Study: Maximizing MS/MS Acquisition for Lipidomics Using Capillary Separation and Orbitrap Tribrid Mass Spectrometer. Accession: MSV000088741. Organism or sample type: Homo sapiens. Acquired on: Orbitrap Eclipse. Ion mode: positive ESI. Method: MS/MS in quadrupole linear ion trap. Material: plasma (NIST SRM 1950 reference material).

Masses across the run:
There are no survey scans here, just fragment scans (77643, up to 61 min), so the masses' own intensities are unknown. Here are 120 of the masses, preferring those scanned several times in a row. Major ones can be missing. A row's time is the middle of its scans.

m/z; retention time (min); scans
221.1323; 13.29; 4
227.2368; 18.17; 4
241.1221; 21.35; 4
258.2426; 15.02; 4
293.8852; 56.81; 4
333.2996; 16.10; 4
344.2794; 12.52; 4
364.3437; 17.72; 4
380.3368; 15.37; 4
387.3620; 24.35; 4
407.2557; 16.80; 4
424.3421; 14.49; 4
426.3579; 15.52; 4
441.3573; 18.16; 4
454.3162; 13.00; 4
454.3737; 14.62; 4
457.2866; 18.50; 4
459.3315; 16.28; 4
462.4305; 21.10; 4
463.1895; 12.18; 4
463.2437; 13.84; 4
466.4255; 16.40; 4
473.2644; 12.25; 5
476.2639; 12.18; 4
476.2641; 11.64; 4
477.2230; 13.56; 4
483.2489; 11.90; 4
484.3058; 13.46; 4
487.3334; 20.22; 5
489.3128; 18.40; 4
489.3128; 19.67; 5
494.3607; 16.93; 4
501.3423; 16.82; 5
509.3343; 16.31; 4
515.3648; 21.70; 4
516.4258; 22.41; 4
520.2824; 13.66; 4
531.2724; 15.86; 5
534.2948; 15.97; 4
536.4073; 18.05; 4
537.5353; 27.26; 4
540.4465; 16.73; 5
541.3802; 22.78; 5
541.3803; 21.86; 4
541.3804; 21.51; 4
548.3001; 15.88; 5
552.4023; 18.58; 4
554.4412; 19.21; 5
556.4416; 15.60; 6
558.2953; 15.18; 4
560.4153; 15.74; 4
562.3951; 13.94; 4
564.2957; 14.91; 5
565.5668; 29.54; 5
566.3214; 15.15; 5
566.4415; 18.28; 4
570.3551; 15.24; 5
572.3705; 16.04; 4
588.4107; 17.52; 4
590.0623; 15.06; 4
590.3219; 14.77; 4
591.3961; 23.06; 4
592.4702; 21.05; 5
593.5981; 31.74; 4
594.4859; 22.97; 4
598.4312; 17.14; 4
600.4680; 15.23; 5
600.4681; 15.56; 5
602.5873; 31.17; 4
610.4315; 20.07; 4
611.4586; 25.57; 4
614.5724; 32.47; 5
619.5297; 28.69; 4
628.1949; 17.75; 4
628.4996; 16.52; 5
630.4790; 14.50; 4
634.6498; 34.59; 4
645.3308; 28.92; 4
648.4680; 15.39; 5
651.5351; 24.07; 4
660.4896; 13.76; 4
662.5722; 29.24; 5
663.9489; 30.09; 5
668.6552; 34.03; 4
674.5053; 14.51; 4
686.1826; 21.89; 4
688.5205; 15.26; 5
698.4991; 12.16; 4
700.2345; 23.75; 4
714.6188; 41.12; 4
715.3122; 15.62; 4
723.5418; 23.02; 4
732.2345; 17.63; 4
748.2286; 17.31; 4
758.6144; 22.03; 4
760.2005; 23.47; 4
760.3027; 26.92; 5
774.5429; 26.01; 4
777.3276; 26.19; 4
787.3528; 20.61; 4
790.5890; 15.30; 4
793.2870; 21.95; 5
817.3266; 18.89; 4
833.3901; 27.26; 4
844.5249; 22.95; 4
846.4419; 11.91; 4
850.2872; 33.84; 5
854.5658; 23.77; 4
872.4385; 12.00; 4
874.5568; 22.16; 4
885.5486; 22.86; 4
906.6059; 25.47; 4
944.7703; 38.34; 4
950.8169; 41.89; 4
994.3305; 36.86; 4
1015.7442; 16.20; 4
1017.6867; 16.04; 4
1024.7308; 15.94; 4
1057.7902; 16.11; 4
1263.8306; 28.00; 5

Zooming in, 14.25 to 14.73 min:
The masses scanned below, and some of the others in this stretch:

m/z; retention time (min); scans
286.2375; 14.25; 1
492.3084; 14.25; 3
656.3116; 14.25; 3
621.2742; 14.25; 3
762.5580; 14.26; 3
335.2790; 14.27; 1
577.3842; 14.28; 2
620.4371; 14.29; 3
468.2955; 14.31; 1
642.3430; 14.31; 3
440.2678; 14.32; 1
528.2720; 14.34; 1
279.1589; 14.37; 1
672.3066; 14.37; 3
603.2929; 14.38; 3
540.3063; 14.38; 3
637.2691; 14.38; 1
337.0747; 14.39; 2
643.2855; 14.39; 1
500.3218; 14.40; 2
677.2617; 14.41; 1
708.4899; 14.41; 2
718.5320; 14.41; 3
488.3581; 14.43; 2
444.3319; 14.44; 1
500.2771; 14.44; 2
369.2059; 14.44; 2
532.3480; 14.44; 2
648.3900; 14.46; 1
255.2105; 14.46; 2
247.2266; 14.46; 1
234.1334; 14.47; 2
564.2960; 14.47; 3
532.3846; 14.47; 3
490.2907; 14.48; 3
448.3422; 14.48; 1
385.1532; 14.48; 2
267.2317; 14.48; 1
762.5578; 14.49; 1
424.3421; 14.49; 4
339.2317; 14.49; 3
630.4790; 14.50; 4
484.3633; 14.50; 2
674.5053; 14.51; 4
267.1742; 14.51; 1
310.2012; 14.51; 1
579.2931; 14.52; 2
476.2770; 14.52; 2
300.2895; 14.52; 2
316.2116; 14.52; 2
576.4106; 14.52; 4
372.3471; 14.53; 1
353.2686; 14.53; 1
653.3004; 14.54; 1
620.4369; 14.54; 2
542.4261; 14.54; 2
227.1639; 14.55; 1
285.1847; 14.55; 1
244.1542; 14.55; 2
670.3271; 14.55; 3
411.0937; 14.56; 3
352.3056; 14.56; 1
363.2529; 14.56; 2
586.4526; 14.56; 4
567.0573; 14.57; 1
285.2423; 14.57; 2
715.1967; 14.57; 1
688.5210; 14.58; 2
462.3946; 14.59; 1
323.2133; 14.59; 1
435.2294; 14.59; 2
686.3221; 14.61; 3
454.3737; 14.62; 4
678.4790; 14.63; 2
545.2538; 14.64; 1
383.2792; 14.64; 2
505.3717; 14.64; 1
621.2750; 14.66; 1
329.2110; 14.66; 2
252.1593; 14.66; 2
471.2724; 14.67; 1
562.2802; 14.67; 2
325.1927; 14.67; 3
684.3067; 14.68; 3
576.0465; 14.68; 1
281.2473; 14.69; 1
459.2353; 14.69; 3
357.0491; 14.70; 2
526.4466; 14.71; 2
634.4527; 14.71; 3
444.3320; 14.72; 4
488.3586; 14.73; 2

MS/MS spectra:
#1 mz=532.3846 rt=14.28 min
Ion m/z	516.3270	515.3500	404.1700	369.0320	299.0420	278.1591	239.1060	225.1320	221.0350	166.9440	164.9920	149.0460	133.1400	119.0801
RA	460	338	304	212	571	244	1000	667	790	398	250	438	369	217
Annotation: Ion formula probably C28H54NO8+. Much of the strong signal is not assigned to this ion.

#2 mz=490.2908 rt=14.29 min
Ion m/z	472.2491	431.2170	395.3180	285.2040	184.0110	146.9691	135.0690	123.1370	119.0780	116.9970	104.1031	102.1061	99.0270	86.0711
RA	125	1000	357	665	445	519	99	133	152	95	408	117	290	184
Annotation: A weak lead: LPC 14:0, C22H46NO7P, [M+Na]+.

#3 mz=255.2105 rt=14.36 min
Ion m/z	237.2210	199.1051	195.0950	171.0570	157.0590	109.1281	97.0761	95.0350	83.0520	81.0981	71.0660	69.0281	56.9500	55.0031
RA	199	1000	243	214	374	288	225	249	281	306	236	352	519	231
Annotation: Unassigned.

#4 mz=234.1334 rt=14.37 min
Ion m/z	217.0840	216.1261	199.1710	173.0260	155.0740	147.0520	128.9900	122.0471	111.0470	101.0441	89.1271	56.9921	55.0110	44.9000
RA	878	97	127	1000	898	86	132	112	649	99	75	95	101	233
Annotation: Ion formula probably C10H20NO5+. This scan alone may not settle the call. Much of the strong signal is not assigned to this ion.

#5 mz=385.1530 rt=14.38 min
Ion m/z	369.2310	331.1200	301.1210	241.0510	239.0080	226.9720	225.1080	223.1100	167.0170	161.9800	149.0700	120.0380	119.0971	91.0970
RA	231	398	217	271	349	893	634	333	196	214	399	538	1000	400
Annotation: Precursor loses 3 H2O to 331.1200.

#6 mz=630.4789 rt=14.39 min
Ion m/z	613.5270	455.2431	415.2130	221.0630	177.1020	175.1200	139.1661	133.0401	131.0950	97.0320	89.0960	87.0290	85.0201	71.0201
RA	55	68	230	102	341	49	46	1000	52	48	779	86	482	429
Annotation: Ion formula C31H68NO11+; adduct and structure open. This scan alone may not settle the call. Much of the strong signal is not assigned to this ion.

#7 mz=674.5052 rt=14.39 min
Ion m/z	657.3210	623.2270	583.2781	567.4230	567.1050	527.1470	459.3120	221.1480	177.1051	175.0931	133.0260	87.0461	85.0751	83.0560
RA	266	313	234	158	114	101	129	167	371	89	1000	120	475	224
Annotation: Ion formula C33H72NO12+; adduct and structure open. This scan alone may not settle the call. Much of the strong signal is not assigned to this ion.

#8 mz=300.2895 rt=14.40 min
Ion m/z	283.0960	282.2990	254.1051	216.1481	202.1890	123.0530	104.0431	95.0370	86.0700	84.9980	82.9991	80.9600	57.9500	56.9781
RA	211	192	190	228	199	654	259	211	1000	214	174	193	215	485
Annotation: Ion formula probably C18H38NO2+. Much of the strong signal is not assigned to this ion.

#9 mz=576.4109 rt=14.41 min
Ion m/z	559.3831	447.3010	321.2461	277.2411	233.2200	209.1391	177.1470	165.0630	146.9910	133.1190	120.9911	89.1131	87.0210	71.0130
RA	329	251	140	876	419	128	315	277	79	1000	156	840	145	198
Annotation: Ion formula C30H58NO9+; adduct and structure open. This scan alone may not settle the call.

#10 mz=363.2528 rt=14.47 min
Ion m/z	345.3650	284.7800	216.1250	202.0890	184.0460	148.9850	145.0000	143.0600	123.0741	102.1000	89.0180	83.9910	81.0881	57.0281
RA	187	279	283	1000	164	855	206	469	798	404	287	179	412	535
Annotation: Ion formula probably C22H35O4+. Much of the strong signal is not assigned to this ion.

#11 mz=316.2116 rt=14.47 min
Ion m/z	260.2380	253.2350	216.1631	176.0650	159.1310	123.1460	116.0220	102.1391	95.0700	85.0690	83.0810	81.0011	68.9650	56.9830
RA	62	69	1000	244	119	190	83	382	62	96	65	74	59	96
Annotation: Ion formula probably C16H30NO5+. This scan alone may not settle the call. Much of the strong signal is not assigned to this ion.

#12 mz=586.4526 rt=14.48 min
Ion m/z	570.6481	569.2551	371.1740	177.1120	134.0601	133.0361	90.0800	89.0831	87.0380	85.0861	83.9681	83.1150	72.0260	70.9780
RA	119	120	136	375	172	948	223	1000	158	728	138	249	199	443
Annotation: Ion formula C29H64NO10+; adduct and structure open. This scan alone may not settle the call.

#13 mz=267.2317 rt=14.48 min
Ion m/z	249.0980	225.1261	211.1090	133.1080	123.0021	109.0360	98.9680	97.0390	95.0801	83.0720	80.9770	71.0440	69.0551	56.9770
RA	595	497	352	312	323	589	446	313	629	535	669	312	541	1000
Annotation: No annotation.

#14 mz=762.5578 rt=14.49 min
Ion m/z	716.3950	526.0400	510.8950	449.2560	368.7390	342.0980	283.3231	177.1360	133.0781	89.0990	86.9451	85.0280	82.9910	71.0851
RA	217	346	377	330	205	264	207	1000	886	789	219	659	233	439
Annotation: Unknown.

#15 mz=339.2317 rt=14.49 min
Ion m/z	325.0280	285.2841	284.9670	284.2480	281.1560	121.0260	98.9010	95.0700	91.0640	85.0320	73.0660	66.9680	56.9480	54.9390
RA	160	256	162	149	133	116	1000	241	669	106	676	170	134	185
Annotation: Ion formula probably C23H31O2+. This scan alone may not settle the call. Much of the strong signal is not assigned to this ion.

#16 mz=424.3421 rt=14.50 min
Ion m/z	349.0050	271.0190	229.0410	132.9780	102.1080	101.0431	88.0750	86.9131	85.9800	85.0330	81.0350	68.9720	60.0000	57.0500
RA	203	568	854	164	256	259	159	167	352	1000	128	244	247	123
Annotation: Ion formula probably C25H46NO4+. Much of the strong signal is not assigned to this ion.

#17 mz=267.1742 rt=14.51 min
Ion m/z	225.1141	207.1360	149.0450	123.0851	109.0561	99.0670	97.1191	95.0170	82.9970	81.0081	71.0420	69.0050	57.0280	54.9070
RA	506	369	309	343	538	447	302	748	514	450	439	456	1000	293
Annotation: Unassigned.

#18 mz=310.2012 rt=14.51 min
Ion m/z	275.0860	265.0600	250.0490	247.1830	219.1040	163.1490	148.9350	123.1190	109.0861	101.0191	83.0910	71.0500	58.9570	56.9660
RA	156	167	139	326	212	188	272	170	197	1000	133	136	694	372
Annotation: Ion formula probably C17H28NO4+. Much of the strong signal is not assigned to this ion.

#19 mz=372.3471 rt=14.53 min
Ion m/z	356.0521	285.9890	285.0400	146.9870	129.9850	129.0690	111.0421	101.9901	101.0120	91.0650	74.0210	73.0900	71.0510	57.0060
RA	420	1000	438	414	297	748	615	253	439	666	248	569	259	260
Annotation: Ion formula probably C22H46NO3+. Much of the strong signal is not assigned to this ion.

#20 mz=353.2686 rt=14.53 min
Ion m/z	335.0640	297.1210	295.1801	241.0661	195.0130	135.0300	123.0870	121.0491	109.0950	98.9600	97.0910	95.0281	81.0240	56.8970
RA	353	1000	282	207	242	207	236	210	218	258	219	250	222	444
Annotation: No confident match or formula.

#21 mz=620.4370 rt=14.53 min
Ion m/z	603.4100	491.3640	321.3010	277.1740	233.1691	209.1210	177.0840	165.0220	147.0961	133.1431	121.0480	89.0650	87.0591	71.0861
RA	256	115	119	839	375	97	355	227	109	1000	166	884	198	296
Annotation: Ion formula C32H62NO10+; adduct and structure open. This scan alone may not settle the call. Much of the strong signal is not assigned to this ion.

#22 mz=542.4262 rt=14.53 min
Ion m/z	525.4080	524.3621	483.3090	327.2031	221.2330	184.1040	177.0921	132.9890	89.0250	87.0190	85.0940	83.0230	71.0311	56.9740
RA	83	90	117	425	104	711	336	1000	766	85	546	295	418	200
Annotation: Ion formula C27H60NO9+; adduct and structure open. This scan alone may not settle the call. Much of the strong signal is not assigned to this ion.

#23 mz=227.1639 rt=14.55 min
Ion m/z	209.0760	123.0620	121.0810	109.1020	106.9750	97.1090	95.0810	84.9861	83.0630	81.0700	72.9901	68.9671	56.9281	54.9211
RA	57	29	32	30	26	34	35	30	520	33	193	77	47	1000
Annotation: Ion formula probably C13H23O3+. This spectrum alone may not be enough to confirm it. Much of the strong signal is not assigned to this ion.

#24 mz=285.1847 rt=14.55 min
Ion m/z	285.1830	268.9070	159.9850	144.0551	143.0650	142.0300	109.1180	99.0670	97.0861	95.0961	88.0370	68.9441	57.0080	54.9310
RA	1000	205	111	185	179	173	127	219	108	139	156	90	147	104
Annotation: Not annotated.

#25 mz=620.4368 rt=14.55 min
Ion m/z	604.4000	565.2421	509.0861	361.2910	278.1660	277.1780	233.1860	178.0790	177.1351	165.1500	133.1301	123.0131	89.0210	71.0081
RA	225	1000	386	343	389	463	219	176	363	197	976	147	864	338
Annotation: Ion formula C32H62NO10+; adduct and structure open. This scan alone may not settle the call. Much of the strong signal is not assigned to this ion.

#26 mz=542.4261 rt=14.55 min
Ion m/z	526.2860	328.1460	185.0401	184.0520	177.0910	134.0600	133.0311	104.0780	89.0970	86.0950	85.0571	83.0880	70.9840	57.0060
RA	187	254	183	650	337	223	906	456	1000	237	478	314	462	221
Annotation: Ion formula probably C27H60NO9+. This scan alone may not settle the call. Much of the strong signal is not assigned to this ion.

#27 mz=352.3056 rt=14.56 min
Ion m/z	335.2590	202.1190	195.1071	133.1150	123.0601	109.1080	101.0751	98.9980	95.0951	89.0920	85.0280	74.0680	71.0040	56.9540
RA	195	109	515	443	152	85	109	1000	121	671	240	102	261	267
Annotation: No confident match or formula.

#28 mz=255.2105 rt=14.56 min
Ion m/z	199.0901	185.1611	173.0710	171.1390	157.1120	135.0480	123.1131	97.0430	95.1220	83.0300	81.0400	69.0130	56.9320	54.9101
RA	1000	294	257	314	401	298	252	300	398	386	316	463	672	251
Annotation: No confident match or formula.

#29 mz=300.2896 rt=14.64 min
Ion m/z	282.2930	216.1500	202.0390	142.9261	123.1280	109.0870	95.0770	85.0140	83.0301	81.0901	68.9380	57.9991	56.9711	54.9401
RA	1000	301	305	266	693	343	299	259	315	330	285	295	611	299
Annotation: Ion formula probably C18H38NO2+. Much of the strong signal is not assigned to this ion.

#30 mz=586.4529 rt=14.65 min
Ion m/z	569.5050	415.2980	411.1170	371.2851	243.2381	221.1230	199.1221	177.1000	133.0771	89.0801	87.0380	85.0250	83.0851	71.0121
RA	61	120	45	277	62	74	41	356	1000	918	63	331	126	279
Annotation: Ion formula C29H64NO10+; adduct and structure open. This scan alone may not settle the call.

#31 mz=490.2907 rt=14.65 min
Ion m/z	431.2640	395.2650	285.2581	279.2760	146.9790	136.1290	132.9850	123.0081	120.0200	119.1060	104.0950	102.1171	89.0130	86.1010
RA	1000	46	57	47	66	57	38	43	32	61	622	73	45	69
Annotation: Ion formula probably C22H46NNaO7P+. Much of the strong signal is not assigned to this ion.

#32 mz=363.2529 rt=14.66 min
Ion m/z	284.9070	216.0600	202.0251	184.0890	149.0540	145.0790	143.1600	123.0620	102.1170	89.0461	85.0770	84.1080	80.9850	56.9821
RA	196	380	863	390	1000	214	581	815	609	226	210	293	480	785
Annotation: Unassigned.

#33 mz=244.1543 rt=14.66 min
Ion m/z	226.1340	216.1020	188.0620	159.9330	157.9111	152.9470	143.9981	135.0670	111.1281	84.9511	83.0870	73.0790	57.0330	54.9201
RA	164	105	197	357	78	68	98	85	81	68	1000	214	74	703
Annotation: Ion formula probably C12H22NO4+.

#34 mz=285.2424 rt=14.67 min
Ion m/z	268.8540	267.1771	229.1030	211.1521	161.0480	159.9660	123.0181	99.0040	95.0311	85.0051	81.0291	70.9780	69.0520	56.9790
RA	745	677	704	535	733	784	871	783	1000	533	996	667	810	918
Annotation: Ion formula probably C17H33O3+. This spectrum alone may not be enough to confirm it. Much of the strong signal is not assigned to this ion.

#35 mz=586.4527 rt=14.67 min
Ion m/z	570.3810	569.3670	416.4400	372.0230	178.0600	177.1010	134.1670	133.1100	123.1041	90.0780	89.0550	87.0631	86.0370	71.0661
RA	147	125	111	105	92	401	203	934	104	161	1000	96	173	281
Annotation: Ion formula C29H64NO10+; adduct and structure open. This scan alone may not settle the call. Much of the strong signal is not assigned to this ion.

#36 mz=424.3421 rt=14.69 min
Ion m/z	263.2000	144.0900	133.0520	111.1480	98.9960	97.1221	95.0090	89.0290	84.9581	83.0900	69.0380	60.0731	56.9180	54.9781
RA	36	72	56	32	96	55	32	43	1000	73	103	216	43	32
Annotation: Ion formula C25H46NO4+; adduct and structure open. This scan alone may not settle the call.

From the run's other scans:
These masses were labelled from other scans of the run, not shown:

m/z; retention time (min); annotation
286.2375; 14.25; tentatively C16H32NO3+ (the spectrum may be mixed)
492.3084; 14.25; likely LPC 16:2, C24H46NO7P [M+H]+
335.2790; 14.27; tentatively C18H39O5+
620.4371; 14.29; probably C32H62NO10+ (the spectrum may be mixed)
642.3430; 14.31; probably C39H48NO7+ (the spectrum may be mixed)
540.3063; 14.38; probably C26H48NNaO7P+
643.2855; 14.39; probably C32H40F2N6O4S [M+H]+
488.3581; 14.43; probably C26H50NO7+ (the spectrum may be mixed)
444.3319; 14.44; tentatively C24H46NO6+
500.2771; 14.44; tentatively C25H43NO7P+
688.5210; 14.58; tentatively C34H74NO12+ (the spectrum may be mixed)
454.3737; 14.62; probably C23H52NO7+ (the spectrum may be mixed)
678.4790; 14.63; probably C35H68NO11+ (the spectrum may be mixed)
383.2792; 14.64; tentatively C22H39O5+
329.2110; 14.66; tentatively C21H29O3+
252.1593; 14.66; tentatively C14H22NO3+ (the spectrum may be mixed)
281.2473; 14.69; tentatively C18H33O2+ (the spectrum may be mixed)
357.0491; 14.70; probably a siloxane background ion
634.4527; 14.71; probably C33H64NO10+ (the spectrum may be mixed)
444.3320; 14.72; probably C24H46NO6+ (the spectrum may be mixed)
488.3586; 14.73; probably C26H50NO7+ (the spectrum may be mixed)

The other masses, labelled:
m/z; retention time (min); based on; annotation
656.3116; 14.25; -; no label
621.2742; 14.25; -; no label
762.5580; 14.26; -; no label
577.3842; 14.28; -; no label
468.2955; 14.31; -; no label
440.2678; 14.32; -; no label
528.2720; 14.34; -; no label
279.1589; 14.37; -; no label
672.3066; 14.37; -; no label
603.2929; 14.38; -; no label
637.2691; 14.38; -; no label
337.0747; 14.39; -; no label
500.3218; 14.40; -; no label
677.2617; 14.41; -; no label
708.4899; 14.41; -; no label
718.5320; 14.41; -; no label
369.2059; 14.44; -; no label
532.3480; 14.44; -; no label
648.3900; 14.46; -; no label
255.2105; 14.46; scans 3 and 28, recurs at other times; no label (perhaps background, or a peak's tail)
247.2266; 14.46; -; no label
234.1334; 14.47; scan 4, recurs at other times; tentatively C10H20NO5+ (the spectrum may be mixed) (perhaps background, or a peak's tail)
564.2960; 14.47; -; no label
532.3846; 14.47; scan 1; tentatively C28H54NO8+ (the spectrum may be mixed)
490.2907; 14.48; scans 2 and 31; tentatively LPC 14:0, C22H46NO7P [M+Na]+
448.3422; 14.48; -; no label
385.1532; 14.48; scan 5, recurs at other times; no label (perhaps background, or a peak's tail)
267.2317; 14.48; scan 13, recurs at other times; no label (perhaps background, or a peak's tail)
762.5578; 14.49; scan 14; no label
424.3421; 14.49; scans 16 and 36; tentatively C25H46NO4+ (the spectrum may be mixed)
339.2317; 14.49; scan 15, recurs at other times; tentatively C23H31O2+ (the spectrum may be mixed) (perhaps background, or a peak's tail)
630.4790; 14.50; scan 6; probably C31H68NO11+ (the spectrum may be mixed)
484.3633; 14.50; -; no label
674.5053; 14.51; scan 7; probably C33H72NO12+ (the spectrum may be mixed)
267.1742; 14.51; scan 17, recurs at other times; no label (perhaps background, or a peak's tail)
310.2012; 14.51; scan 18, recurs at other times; tentatively C17H28NO4+ (the spectrum may be mixed) (perhaps background, or a peak's tail)
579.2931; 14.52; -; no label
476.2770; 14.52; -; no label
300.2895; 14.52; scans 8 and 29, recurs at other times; tentatively C18H38NO2+ (the spectrum may be mixed) (perhaps background, or a peak's tail)
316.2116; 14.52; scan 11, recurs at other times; tentatively C16H30NO5+ (the spectrum may be mixed) (perhaps background, or a peak's tail)
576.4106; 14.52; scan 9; probably C30H58NO9+
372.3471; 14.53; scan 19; tentatively C22H46NO3+ (the spectrum may be mixed)
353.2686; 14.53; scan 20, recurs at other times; no label (perhaps background, or a peak's tail)
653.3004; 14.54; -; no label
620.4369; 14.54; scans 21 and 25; probably C32H62NO10+ (the spectrum may be mixed)
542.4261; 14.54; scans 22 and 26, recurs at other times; probably C27H60NO9+ (the spectrum may be mixed) (perhaps background, or a peak's tail)
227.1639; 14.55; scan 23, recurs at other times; tentatively C13H23O3+ (the spectrum may be mixed) (perhaps background, or a peak's tail)
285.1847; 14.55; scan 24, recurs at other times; no label (perhaps background, or a peak's tail)
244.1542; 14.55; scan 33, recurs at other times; tentatively C12H22NO4+ (perhaps background, or a peak's tail)
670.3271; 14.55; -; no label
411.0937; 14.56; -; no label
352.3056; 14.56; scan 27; no label
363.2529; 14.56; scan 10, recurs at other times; tentatively C22H35O4+ (the spectrum may be mixed) (perhaps background, or a peak's tail)
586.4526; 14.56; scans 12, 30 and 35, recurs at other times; probably C29H64NO10+ (perhaps background, or a peak's tail)
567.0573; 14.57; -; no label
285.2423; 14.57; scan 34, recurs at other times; tentatively C17H33O3+ (the spectrum may be mixed) (perhaps background, or a peak's tail)
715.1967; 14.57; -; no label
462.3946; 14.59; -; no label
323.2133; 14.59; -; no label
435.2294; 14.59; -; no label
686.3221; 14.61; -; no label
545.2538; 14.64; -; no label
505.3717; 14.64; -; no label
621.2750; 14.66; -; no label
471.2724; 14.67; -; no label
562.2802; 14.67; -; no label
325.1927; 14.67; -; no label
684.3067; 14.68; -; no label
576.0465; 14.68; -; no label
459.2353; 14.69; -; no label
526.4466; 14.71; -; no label